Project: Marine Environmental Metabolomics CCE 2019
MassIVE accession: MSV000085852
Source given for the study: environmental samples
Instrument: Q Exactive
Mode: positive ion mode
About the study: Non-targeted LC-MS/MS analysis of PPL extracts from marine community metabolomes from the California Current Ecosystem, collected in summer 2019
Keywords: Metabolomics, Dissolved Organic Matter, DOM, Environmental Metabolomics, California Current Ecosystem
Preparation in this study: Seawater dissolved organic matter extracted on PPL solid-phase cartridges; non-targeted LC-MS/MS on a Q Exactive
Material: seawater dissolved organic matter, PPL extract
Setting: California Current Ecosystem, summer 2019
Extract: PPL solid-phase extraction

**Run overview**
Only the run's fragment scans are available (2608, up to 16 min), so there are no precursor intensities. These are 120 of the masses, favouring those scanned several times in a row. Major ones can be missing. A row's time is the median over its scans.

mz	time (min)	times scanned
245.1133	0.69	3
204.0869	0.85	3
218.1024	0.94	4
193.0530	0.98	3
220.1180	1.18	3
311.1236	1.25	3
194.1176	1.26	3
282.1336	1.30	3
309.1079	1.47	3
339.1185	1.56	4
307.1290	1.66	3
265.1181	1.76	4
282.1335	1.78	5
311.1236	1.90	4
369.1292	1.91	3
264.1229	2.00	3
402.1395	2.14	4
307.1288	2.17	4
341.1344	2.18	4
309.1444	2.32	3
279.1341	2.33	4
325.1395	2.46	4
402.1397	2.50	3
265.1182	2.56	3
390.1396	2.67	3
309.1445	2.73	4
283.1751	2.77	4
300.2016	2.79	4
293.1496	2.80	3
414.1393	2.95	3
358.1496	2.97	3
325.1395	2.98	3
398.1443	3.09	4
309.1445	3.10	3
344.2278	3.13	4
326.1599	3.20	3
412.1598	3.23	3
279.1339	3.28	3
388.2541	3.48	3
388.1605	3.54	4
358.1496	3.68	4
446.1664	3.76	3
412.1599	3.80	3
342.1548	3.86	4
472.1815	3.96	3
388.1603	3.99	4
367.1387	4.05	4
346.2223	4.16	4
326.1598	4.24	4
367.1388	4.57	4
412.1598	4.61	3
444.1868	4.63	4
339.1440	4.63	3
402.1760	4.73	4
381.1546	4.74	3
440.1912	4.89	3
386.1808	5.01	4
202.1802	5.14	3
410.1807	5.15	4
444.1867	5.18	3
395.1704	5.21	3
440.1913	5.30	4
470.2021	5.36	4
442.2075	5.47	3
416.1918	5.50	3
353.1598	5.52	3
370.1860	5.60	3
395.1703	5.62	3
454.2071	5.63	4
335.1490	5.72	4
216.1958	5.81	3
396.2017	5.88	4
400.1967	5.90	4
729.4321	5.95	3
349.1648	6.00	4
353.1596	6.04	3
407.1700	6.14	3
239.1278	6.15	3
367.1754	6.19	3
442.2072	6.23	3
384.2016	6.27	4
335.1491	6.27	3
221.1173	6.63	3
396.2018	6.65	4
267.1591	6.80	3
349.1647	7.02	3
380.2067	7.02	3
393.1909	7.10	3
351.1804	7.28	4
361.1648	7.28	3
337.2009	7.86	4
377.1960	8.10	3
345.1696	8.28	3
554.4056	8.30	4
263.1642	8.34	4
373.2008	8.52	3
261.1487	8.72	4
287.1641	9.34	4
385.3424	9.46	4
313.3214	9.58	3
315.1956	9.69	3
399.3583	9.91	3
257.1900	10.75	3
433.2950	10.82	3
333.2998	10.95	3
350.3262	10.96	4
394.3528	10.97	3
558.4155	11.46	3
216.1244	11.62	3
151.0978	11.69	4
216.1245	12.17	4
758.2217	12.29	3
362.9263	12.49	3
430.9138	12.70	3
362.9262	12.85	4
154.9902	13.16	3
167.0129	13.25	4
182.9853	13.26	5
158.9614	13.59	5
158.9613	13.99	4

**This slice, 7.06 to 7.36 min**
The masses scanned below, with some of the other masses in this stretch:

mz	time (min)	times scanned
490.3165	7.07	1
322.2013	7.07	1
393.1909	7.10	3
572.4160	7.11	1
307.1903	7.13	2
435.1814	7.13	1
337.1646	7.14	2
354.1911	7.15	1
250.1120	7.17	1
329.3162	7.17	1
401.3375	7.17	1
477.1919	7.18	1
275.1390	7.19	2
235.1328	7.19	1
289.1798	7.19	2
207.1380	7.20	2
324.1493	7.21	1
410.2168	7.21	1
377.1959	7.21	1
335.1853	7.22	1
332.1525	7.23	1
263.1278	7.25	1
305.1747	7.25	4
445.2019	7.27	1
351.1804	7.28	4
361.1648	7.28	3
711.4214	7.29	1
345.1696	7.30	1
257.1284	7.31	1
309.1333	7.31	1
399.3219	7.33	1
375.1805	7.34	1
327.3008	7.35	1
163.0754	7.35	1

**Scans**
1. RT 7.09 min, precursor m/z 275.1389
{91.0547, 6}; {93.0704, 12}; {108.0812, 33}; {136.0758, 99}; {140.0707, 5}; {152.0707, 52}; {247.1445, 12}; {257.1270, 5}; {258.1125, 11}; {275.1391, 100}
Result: Ion C15H19N2O3+, likely [M+H]+ of C15H18N2O3; structure open. Estimated probability 0.98.
Fragment ions: 275.1391 = C15H19N2O3+ (precursor); 258.1125 = C15H16NO3+ loss of NH3; 247.1445 = C14H19N2O2+ loss of CO; 152.0707 = C8H10NO2+ loss of C7H9NO; 140.0707 = C7H10NO2+ loss of C8H9NO; 136.0758 = C8H10NO+ loss of C7H9NO2; 108.0812 = C7H10N+ loss of C8H9NO3; 93.0704 = C7H9+ loss of C8H10N2O3; 91.0547 = C7H7+ loss of C8H12N2O3

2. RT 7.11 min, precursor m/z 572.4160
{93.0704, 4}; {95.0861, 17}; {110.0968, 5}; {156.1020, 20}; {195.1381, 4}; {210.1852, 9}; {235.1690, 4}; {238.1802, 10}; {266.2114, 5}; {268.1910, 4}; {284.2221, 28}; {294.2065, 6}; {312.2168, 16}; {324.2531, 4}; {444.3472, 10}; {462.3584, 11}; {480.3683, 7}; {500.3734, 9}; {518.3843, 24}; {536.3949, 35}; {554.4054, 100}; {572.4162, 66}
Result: Ion C31H58NO8+, likely [M+H]+ of C31H57NO8; structure open.

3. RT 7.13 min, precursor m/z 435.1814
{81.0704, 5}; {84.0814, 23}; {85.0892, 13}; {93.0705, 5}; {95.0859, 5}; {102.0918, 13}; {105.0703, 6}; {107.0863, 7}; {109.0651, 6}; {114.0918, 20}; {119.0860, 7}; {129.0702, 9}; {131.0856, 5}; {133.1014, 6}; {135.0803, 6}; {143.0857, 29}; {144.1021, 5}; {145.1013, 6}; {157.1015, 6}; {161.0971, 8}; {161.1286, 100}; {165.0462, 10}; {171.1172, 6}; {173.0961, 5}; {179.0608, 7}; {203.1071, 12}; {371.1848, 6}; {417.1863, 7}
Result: Tentative formulas, best first: C27H23N4O2+, score 0.51. Top candidate: [M+H]+ of C27H22N4O2. Assuming C27H23N4O2+: assigned ions: 203.1071 C13H15O2+, 179.0608 C12H7N2+, 173.0961 C12H13O+, 171.1172 C13H15+, 143.0857 C11H11+, 135.0803 C9H11O+, 131.0856 C10H11+, 129.0702 C10H9+, 119.0860 C9H11+, 114.0918 C6H12NO+, 109.0651 C7H9O+, 107.0863 C8H11+, 105.0703 C8H9+, 102.0918 C5H12NO+, 95.0859 C7H11+, 93.0705 C7H9+, 84.0814 C5H10N+, 81.0704 C6H9+.

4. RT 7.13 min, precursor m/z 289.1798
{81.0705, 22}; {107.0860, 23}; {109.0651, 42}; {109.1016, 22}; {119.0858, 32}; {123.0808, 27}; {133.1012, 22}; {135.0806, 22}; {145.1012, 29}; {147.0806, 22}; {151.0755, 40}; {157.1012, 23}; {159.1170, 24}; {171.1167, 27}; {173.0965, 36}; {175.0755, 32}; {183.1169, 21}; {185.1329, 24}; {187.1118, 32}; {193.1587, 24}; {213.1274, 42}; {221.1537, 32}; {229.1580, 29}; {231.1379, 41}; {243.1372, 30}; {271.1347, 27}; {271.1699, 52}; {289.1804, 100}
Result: Ion formula C18H25O3+; adduct and structure open. Estimated probability 0.99.
Fragment ions: 289.1804 = C18H25O3+ (precursor); 271.1699 = C18H23O2+ loss of H2O; 231.1379 = C15H19O2+ loss of C3H6O; 221.1537 = C14H21O2+ loss of C4H4O; 213.1274 = C15H17O+ loss of C3H8O2; 193.1587 = C13H21O+ loss of C5H4O2; 187.1118 = C13H15O+ loss of C5H10O2; 185.1329 = C14H17+ loss of C4H8O3; 183.1169 = C14H15+ loss of C4H10O3; 175.0755 = C11H11O2+ loss of C7H14O; 173.0965 = C12H13O+ loss of C6H12O2; 171.1167 = C13H15+ loss of C5H10O3; 159.1170 = C12H15+ loss of C6H10O3; 151.0755 = C9H11O2+ loss of C9H14O; 147.0806 = C10H11O+ loss of C8H14O2; 135.0806 = C9H11O+ loss of C9H14O2; 123.0808 = C8H11O+ loss of C10H14O2; 119.0858 = C9H11+ loss of C9H14O3; 109.1016 = C8H13+ loss of C10H12O3; 109.0651 = C7H9O+ loss of C11H16O2; 107.0860 = C8H11+ loss of C10H14O3; 81.0705 = C6H9+

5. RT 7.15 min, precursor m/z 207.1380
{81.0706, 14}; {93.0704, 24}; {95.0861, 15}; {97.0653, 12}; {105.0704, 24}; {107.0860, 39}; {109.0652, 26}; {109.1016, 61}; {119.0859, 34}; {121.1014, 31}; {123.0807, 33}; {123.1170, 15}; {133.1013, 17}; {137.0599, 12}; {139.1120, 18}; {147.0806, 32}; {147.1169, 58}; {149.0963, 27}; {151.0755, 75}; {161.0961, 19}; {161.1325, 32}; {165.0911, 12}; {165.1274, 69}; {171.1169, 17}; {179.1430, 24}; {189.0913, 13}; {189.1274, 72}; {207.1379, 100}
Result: Ion formula C13H19O2+; adduct and structure open. Estimated probability 1.00.
Fragment ions: 207.1379 = C13H19O2+ (precursor); 189.1274 = C13H17O+ loss of H2O; 179.1430 = C12H19O+ loss of CO; 171.1169 = C13H15+ loss of 2 H2O; 165.1274 = C11H17O+ loss of C2H2O; 165.0911 = C10H13O2+ loss of C3H6; 161.1325 = C12H17+ loss of CH2O2; 151.0755 = C9H11O2+ loss of C4H8; 149.0963 = C10H13O+ loss of C3H6O; 147.1169 = C11H15+ loss of C2H4O2; 147.0806 = C10H11O+ loss of C3H8O; 139.1120 = C9H15O+ loss of C4H4O; 137.0599 = C8H9O2+ loss of C5H10; 123.1170 = C9H15+ loss of C4H4O2; 123.0807 = C8H11O+ loss of C5H8O; 119.0859 = C9H11+ loss of C4H8O2; 109.1016 = C8H13+ loss of C5H6O2; 109.0652 = C7H9O+ loss of C6H10O; 107.0860 = C8H11+ loss of C5H8O2; 105.0704 = C8H9+ loss of C5H10O2; 97.0653 = C6H9O+ loss of C7H10O; 95.0861 = C7H11+ loss of C6H8O2; 93.0704 = C7H9+ loss of C6H10O2; 81.0706 = C6H9+ loss of C7H10O2

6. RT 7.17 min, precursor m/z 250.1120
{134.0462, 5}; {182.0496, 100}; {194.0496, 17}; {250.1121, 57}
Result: Tentatively N-(3-methylbut-2-enyl)-2-methylsulfanyl-7H-purin-6-amine, CSc1nc(NCC=C(C)C)c2[nH]cnc2n1 (C11H15N5S, [M+H]+). Estimated probability 0.61.
Candidates for C11H15N5S [M+H]+, with the chance of each: N-(3-methylbut-2-enyl)-2-methylsulfanyl-7H-purin-6-amine, CSc1nc(NCC=C(C)C)c2[nH]cnc2n1 (61%); other (39%)
Fragment ions: 250.1121 = C11H16N5S+ (precursor); 194.0496 = C7H8N5S+ loss of C4H8; 182.0496 = C6H8N5S+ loss of C5H8; 134.0462 = C5H4N5+ loss of C6H12S

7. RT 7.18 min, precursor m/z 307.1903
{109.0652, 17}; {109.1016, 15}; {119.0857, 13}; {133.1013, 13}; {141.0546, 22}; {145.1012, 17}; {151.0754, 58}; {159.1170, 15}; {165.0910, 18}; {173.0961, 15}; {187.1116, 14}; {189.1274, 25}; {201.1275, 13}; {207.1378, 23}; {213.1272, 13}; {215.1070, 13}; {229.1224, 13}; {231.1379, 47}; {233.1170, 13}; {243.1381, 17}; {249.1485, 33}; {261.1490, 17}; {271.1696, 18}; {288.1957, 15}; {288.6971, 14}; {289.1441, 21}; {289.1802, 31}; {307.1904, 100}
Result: Ion formula C18H27O4+; adduct and structure open. Estimated probability 1.00.
Fragment ions: 307.1904 = C18H27O4+ (precursor); 289.1802 = C18H25O3+ loss of H2O; 271.1696 = C18H23O2+ loss of 2 H2O; 261.1490 = C16H21O3+ loss of C2H6O; 249.1485 = C15H21O3+ loss of C3H6O; 243.1381 = C16H19O2+; 231.1379 = C15H19O2+ loss of C3H8O2; 229.1224 = C15H17O2+; 213.1272 = C15H17O+; 207.1378 = C13H19O2+ loss of C5H8O2; 201.1275 = C14H17O+ loss of C4H10O3; 189.1274 = C13H17O+ loss of C5H10O3; 187.1116 = C13H15O+ loss of C5H12O3; 173.0961 = C12H13O+ loss of C6H14O3; 165.0910 = C10H13O2+ loss of C8H14O2; 159.1170 = C12H15+ loss of C6H12O4; 151.0754 = C9H11O2+ loss of C9H16O2; 141.0546 = C7H9O3+ loss of C11H18O; 119.0857 = C9H11+ loss of C9H16O4; 109.1016 = C8H13+ loss of C10H14O4; 109.0652 = C7H9O+ loss of C11H18O3

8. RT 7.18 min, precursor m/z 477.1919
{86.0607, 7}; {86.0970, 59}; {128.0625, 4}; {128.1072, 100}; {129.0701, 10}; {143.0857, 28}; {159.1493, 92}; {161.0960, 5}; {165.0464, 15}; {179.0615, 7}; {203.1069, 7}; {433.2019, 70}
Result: Low-mass fragments fit 143.0857 C11H11+, 129.0701 C10H9+, 128.1072 C7H14NO+, 86.0970 C5H12N+, 86.0607 C4H8NO+. Often a marker: 86.0970 (leucine or isoleucine immonium); isomers are possible.

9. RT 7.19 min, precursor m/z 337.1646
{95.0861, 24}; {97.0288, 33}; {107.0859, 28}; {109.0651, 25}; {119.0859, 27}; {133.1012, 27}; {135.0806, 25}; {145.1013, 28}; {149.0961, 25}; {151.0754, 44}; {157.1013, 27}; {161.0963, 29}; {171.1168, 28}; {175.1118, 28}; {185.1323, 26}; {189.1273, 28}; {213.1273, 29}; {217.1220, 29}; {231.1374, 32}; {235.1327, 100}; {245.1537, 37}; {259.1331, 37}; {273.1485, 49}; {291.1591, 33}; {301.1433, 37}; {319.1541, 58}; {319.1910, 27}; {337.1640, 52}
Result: Ion formula C18H25O6+; adduct and structure open. Estimated probability 1.00.
Fragment ions: 337.1640 = C18H25O6+ (precursor); 259.1331 = C16H19O3+ loss of C2H6O3; 245.1537 = C16H21O2+ loss of C2H4O4; 213.1273 = C15H17O+ loss of C3H8O5; 189.1273 = C13H17O+ loss of C5H8O5; 185.1323 = C14H17+ loss of C4H8O6; 175.1118 = C12H15O+ loss of C6H10O5; 171.1168 = C13H15+ loss of C5H10O6; 151.0754 = C9H11O2+ loss of C9H14O4; 149.0961 = C10H13O+ loss of C8H12O5; 135.0806 = C9H11O+; 119.0859 = C9H11+; 109.0651 = C7H9O+; 107.0859 = C8H11+; 97.0288 = C5H5O2+; 95.0861 = C7H11+

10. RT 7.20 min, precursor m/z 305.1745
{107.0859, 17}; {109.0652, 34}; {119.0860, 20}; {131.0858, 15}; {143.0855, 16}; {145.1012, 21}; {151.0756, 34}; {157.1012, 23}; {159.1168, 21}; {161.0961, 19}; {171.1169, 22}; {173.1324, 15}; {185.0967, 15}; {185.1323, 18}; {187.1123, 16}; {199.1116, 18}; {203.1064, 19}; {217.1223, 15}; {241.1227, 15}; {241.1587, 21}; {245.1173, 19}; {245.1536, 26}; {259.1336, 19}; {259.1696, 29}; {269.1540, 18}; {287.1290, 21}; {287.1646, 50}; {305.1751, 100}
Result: Ion formula C18H25O4+; adduct and structure open. Estimated probability 1.00.
Fragment ions: 305.1751 = C18H25O4+ (precursor); 287.1646 = C18H23O3+ loss of H2O; 269.1540 = C18H21O2+ loss of 2 H2O; 259.1696 = C17H23O2+ loss of CH2O2; 259.1336 = C16H19O3+ loss of C2H6O; 245.1536 = C16H21O2+ loss of C2H4O2; 245.1173 = C15H17O3+ loss of C3H8O; 241.1587 = C17H21O+ loss of CH2O2 + H2O; 241.1227 = C16H17O2+; 217.1223 = C14H17O2+ loss of C4H8O2; 199.1116 = C14H15O+ loss of C4H10O3; 187.1123 = C13H15O+ loss of C5H10O3; 185.1323 = C14H17+ loss of C4H8O4; 185.0967 = C13H13O+ loss of C5H12O3; 173.1324 = C13H17+ loss of C5H8O4; 171.1169 = C13H15+ loss of C5H10O4; 159.1168 = C12H15+ loss of C6H10O4; 151.0756 = C9H11O2+ loss of C9H14O2; 143.0855 = C11H11+ loss of C7H14O4; 131.0858 = C10H11+ loss of C8H14O4; 119.0860 = C9H11+ loss of C9H14O4; 109.0652 = C7H9O+ loss of C11H16O3; 107.0859 = C8H11+ loss of C10H14O4

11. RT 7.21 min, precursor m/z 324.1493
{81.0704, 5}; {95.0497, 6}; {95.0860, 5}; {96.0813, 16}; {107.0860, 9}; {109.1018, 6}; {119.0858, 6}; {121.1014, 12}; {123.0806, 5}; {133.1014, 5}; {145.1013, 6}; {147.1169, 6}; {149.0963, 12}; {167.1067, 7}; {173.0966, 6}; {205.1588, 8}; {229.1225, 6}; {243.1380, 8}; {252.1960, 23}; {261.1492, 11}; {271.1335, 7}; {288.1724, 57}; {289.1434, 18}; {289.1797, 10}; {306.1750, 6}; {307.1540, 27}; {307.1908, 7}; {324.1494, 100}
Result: Low-mass fragments fit 149.0963 C10H13O+, 123.0806 C8H11O+, 119.0858 C9H11+, 109.1018 C8H13+, 107.0860 C8H11+, 96.0813 C6H10N+, 95.0860 C7H11+, 95.0497 C6H7O+, 81.0704 C6H9+.

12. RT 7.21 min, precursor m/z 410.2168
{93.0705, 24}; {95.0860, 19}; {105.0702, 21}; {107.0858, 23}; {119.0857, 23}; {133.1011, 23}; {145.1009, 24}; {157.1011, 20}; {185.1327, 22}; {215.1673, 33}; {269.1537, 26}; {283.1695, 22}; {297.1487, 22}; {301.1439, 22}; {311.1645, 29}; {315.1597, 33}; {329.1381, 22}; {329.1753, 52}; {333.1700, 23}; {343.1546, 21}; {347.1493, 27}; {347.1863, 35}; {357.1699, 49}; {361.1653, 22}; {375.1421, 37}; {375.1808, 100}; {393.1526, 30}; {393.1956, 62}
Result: Ion formula C21H32NO7+; adduct and structure open. Estimated probability 1.00.
Fragment ions: 375.1808 = C21H27O6+ loss of H2O + NH3; 361.1653 = C20H25O6+; 347.1863 = C20H27O5+ loss of CH5NO2; 347.1493 = C19H23O6+; 343.1546 = C20H23O5+; 333.1700 = C19H25O5+ loss of C2H7NO2; 329.1753 = C20H25O4+; 315.1597 = C19H23O4+; 311.1645 = C20H23O3+; 301.1439 = C18H21O4+; 297.1487 = C19H21O3+; 283.1695 = C19H23O2+; 269.1537 = C18H21O2+; 215.1673 = C15H21N+•; 185.1327 = C14H17+; 119.0857 = C9H11+; 107.0858 = C8H11+; 105.0702 = C8H9+; 95.0860 = C7H11+; 93.0705 = C7H9+

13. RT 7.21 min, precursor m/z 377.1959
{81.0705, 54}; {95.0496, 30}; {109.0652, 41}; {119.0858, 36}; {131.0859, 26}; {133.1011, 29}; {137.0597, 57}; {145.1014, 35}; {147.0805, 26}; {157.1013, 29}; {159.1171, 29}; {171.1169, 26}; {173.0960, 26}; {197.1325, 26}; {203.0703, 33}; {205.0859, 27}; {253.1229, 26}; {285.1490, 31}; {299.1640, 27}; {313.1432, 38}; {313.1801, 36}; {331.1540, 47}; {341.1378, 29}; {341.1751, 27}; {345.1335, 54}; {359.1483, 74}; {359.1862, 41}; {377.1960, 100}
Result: Ion C21H29O6+, likely [M+H]+ of C21H28O6; structure open. Estimated probability 0.83.
Candidates for C21H28O6 [M+H]+, with the chance of each: COC1=C(C)C2CC(=O)OC3CC4C(C)CC(=O)C(O)C4(C)C(C1=O)C32C (10%); CC12OC=C3CCC4C(CC=C5CC(O)C(O)CC54C)C(=O)OC(CO1)C32 (5%); other (85%)
Fragment ions: 377.1960 = C21H29O6+ (precursor); 359.1862 = C21H27O5+ loss of H2O; 341.1751 = C21H25O4+ loss of 2 H2O; 313.1801 = C20H25O3+ loss of CH2O2 + H2O; 285.1490 = C18H21O3+ loss of C3H8O3; 205.0859 = C12H13O3+ loss of C9H16O3; 203.0703 = C12H11O3+ loss of C9H18O3; 197.1325 = C15H17+ loss of C6H12O6; 173.0960 = C12H13O+; 171.1169 = C13H15+; 159.1171 = C12H15+; 147.0805 = C10H11O+; 137.0597 = C8H9O2+; 131.0859 = C10H11+; 119.0858 = C9H11+; 109.0652 = C7H9O+; 95.0496 = C6H7O+; 81.0705 = C6H9+

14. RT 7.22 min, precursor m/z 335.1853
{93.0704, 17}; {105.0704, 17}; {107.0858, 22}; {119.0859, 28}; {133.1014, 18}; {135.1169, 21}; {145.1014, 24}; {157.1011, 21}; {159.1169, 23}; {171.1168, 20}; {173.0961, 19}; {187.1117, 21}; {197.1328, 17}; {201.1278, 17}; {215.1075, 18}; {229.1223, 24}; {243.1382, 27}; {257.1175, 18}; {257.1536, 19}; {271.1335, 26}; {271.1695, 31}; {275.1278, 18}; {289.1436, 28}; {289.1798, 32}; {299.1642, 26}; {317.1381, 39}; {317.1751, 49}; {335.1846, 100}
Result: Ion formula C19H27O5+; adduct and structure open. Estimated probability 1.00.
Fragment ions: 335.1846 = C19H27O5+ (precursor); 317.1751 = C19H25O4+ loss of H2O; 289.1436 = C17H21O4+ loss of C2H6O; 271.1695 = C18H23O2+ loss of CH2O2 + H2O; 271.1335 = C17H19O3+; 257.1536 = C17H21O2+ loss of C2H6O3; 257.1175 = C16H17O3+; 243.1382 = C16H19O2+ loss of C3H8O3; 229.1223 = C15H17O2+ loss of C4H10O3; 215.1075 = C14H15O2+ loss of C5H12O3; 201.1278 = C14H17O+ loss of C5H10O4; 197.1328 = C15H17+ loss of C4H10O5; 187.1117 = C13H15O+ loss of C6H12O4; 173.0961 = C12H13O+ loss of C7H14O4; 171.1168 = C13H15+ loss of C6H12O5; 159.1169 = C12H15+ loss of C7H12O5; 135.1169 = C10H15+; 119.0859 = C9H11+; 107.0858 = C8H11+; 105.0704 = C8H9+; 93.0704 = C7H9+

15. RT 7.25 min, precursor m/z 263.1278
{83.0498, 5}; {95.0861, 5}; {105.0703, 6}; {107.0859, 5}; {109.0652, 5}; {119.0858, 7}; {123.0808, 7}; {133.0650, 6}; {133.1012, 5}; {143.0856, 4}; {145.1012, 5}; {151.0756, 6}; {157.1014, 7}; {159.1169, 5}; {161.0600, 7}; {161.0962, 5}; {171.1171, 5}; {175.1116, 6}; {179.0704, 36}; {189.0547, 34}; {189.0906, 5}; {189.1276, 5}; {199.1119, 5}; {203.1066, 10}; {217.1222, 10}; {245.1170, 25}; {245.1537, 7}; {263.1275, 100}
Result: Ion formula C15H19O4+; adduct and structure open. Estimated probability 1.00.
Fragment ions: 263.1275 = C15H19O4+ (precursor); 217.1222 = C14H17O2+ loss of CH2O2; 203.1066 = C13H15O2+ loss of C2H4O2; 199.1119 = C14H15O+ loss of CH2O2 + H2O; 189.1276 = C13H17O+ loss of C2H2O3; 189.0547 = C11H9O3+ loss of C4H10O; 179.0704 = C10H11O3+ loss of C5H8O; 175.1116 = C12H15O+ loss of C3H4O3; 171.1171 = C13H15+ loss of C2H4O4; 161.0600 = C10H9O2+ loss of C5H10O2; 159.1169 = C12H15+ loss of C3H4O4; 151.0756 = C9H11O2+ loss of C6H8O2; 143.0856 = C11H11+ loss of C4H8O4; 133.0650 = C9H9O+ loss of C6H10O3; 123.0808 = C8H11O+ loss of C7H8O3; 119.0858 = C9H11+ loss of C6H8O4; 109.0652 = C7H9O+ loss of C8H10O3; 107.0859 = C8H11+ loss of C7H8O4; 105.0703 = C8H9+ loss of C7H10O4; 95.0861 = C7H11+ loss of C8H8O4; 83.0498 = C5H7O+ loss of C10H12O3

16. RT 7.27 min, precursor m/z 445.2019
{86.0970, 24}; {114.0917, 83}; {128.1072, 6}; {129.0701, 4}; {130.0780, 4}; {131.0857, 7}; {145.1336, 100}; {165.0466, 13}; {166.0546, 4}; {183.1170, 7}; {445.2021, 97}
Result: Low-mass fragments fit 145.1336 C7H17N2O+, 131.0857 C10H11+, 128.1072 C7H14NO+, 114.0917 C6H12NO+, 86.0970 C5H12N+. Often a marker: 86.0970 (leucine or isoleucine immonium); isomers are possible.

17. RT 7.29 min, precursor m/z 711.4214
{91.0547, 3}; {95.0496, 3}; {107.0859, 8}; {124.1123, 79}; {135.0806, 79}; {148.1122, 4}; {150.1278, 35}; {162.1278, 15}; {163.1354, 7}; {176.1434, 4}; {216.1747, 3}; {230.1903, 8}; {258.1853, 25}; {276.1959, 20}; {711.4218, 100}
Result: Low-mass fragments fit 148.1122 C10H14N+, 135.0806 C9H11O+, 124.1123 C8H14N+, 107.0859 C8H11+.

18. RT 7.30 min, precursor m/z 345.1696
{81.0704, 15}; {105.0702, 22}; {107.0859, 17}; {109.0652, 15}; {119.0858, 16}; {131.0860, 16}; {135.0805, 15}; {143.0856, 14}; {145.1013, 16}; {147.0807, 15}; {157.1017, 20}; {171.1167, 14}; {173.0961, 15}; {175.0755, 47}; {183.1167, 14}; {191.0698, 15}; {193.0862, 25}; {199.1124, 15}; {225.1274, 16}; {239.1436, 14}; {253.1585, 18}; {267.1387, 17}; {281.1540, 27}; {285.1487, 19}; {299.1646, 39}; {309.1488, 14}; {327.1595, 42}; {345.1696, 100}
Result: Ion formula C20H25O5+; adduct and structure open. Estimated probability 1.00.
Fragment ions: 345.1696 = C20H25O5+ (precursor); 327.1595 = C20H23O4+ loss of H2O; 309.1488 = C20H21O3+ loss of 2 H2O; 299.1646 = C19H23O3+ loss of CH2O2; 285.1487 = C18H21O3+ loss of C2H4O2; 281.1540 = C19H21O2+ loss of CH2O2 + H2O; 267.1387 = C18H19O2+ loss of C2H6O3; 239.1436 = C17H19O+ loss of C3H6O4; 225.1274 = C16H17O+ loss of C4H8O4; 199.1124 = C14H15O+ loss of C6H10O4; 193.0862 = C11H13O3+ loss of C9H12O2; 183.1167 = C14H15+ loss of C6H10O5; 175.0755 = C11H11O2+ loss of C9H14O3; 173.0961 = C12H13O+ loss of C8H12O4; 171.1167 = C13H15+ loss of C7H10O5; 147.0807 = C10H11O+ loss of C10H14O4; 143.0856 = C11H11+; 135.0805 = C9H11O+; 131.0860 = C10H11+; 119.0858 = C9H11+; 109.0652 = C7H9O+; 107.0859 = C8H11+; 105.0702 = C8H9+; 81.0704 = C6H9+

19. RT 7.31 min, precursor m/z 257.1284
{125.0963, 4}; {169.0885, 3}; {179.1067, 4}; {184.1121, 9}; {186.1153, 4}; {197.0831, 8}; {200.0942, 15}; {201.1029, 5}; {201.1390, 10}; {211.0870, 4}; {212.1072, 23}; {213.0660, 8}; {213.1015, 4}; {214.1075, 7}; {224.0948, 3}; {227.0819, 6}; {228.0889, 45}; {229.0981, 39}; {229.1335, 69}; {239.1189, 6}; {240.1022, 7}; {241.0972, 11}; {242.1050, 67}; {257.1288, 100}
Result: Ion formula C15H17N2O2+; adduct and structure open. Estimated probability 1.00.
Fragment ions: 257.1288 = C15H17N2O2+ (precursor); 242.1050 = C14H14N2O2+•; 241.0972 = C14H13N2O2+ loss of CH4; 240.1022 = C15H14NO2+ loss of NH3; 239.1189 = C15H15N2O+ loss of H2O; 229.1335 = C14H17N2O+ loss of CO; 229.0981 = C13H13N2O2+ loss of C2H4; 227.0819 = C13H11N2O2+ loss of C2H6; 213.0660 = C12H9N2O2+ loss of C3H8; 212.1072 = C14H14NO+ loss of CH3NO; 211.0870 = C13H11N2O+ loss of C2H6O; 201.1390 = C13H17N2+ loss of C2O2; 201.1029 = C12H13N2O+ loss of C3H4O; 200.0942 = C12H12N2O+•; 184.1121 = C13H14N+ loss of C2H3NO2; 179.1067 = C11H15O2+ loss of C4H2N2; 125.0963 = C8H13O+ loss of C7H4N2O

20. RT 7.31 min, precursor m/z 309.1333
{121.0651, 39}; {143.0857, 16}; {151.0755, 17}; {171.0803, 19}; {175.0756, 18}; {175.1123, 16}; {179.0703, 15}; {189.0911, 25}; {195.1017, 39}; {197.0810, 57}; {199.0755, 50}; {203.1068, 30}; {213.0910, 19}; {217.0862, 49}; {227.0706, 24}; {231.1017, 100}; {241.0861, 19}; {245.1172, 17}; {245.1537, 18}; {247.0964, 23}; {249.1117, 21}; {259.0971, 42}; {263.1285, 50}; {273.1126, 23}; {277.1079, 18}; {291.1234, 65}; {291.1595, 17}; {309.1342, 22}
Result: Ion C16H21O6+, likely [M+H]+ of C16H20O6; structure open. Estimated probability 0.97. Class: Prenol lipids.
Fragment ions: 309.1342 = C16H21O6+ (precursor); 291.1234 = C16H19O5+ loss of H2O; 277.1079 = C15H17O5+ loss of CH4O; 273.1126 = C16H17O4+ loss of 2 H2O; 263.1285 = C15H19O4+ loss of CH2O2; 259.0971 = C15H15O4+; 245.1172 = C15H17O3+ loss of CH2O2 + H2O; 241.0861 = C15H13O3+; 231.1017 = C14H15O3+ loss of C2H6O3; 227.0706 = C14H11O3+; 217.0862 = C13H13O3+ loss of C3H8O3; 213.0910 = C14H13O2+; 203.1068 = C13H15O2+ loss of C3H6O4; 199.0755 = C13H11O2+; 197.0810 = C10H13O4+ loss of C6H8O2; 195.1017 = C11H15O3+ loss of C5H6O3; 189.0911 = C12H13O2+ loss of C4H8O4; 179.0703 = C10H11O3+ loss of C6H10O3; 175.1123 = C12H15O+ loss of C4H6O5; 175.0756 = C11H11O2+ loss of C5H10O4; 171.0803 = C12H11O+ loss of C4H10O5; 151.0755 = C9H11O2+ loss of C7H10O4; 143.0857 = C11H11+ loss of C5H10O6; 121.0651 = C8H9O+ loss of C8H12O5

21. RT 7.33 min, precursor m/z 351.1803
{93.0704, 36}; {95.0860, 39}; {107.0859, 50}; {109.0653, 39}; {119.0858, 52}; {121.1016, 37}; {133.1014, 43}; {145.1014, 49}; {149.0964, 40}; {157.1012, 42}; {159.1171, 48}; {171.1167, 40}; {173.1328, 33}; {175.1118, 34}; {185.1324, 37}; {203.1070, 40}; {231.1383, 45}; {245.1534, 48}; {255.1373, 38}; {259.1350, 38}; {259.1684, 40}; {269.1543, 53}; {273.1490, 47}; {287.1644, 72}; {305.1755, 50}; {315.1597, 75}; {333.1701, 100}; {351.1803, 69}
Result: Ion C19H27O6+, likely [M+H]+ of C19H26O6; structure open. Estimated probability 0.90.
Fragment ions: 351.1803 = C19H27O6+ (precursor); 333.1701 = C19H25O5+ loss of H2O; 315.1597 = C19H23O4+ loss of 2 H2O; 305.1755 = C18H25O4+ loss of CH2O2; 287.1644 = C18H23O3+ loss of CH2O2 + H2O; 273.1490 = C17H21O3+ loss of C2H6O3; 269.1543 = C18H21O2+; 231.1383 = C15H19O2+ loss of C4H8O4; 203.1070 = C13H15O2+ loss of C6H12O4; 185.1324 = C14H17+ loss of C5H10O6; 175.1118 = C12H15O+ loss of C7H12O5; 173.1328 = C13H17+ loss of C6H10O6; 171.1167 = C13H15+ loss of C6H12O6; 159.1171 = C12H15+ loss of C7H12O6; 149.0964 = C10H13O+; 119.0858 = C9H11+; 109.0653 = C7H9O+; 107.0859 = C8H11+; 95.0860 = C7H11+; 93.0704 = C7H9+

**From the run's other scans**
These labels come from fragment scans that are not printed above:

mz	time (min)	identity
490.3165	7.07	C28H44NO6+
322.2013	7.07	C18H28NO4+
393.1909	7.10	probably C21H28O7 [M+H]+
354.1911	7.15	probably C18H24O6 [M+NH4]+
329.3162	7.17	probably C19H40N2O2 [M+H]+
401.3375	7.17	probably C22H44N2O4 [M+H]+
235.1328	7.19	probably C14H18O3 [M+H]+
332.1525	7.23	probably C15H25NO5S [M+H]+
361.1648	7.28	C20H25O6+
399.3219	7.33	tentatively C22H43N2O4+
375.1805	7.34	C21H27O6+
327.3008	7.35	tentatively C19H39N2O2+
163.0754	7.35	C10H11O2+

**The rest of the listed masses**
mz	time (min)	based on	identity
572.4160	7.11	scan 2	probably C31H57NO8 [M+H]+
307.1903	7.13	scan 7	C18H27O4+
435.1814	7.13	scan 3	unlabelled
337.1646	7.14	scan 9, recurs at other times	C18H25O6+ (perhaps background, or a peak's tail)
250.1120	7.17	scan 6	tentatively N-(3-methylbut-2-enyl)-2-methylsulfanyl-7H-purin-6-amine, C11H15N5S [M+H]+
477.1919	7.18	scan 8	unlabelled
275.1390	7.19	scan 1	probably C15H18N2O3 [M+H]+
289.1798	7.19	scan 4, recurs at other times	C18H25O3+ (perhaps background, or a peak's tail)
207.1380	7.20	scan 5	C13H19O2+
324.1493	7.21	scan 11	unlabelled
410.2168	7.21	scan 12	C21H32NO7+
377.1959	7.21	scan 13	probably C21H28O6 [M+H]+
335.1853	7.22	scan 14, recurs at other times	C19H27O5+ (perhaps background, or a peak's tail)
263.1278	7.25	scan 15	C15H19O4+
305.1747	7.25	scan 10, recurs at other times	C18H25O4+ (perhaps background, or a peak's tail)
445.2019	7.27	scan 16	unlabelled
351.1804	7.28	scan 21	probably C19H26O6 [M+H]+
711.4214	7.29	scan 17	unlabelled
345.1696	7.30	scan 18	C20H25O5+
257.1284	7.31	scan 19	C15H17N2O2+
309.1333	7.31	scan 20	probably C16H20O6 [M+H]+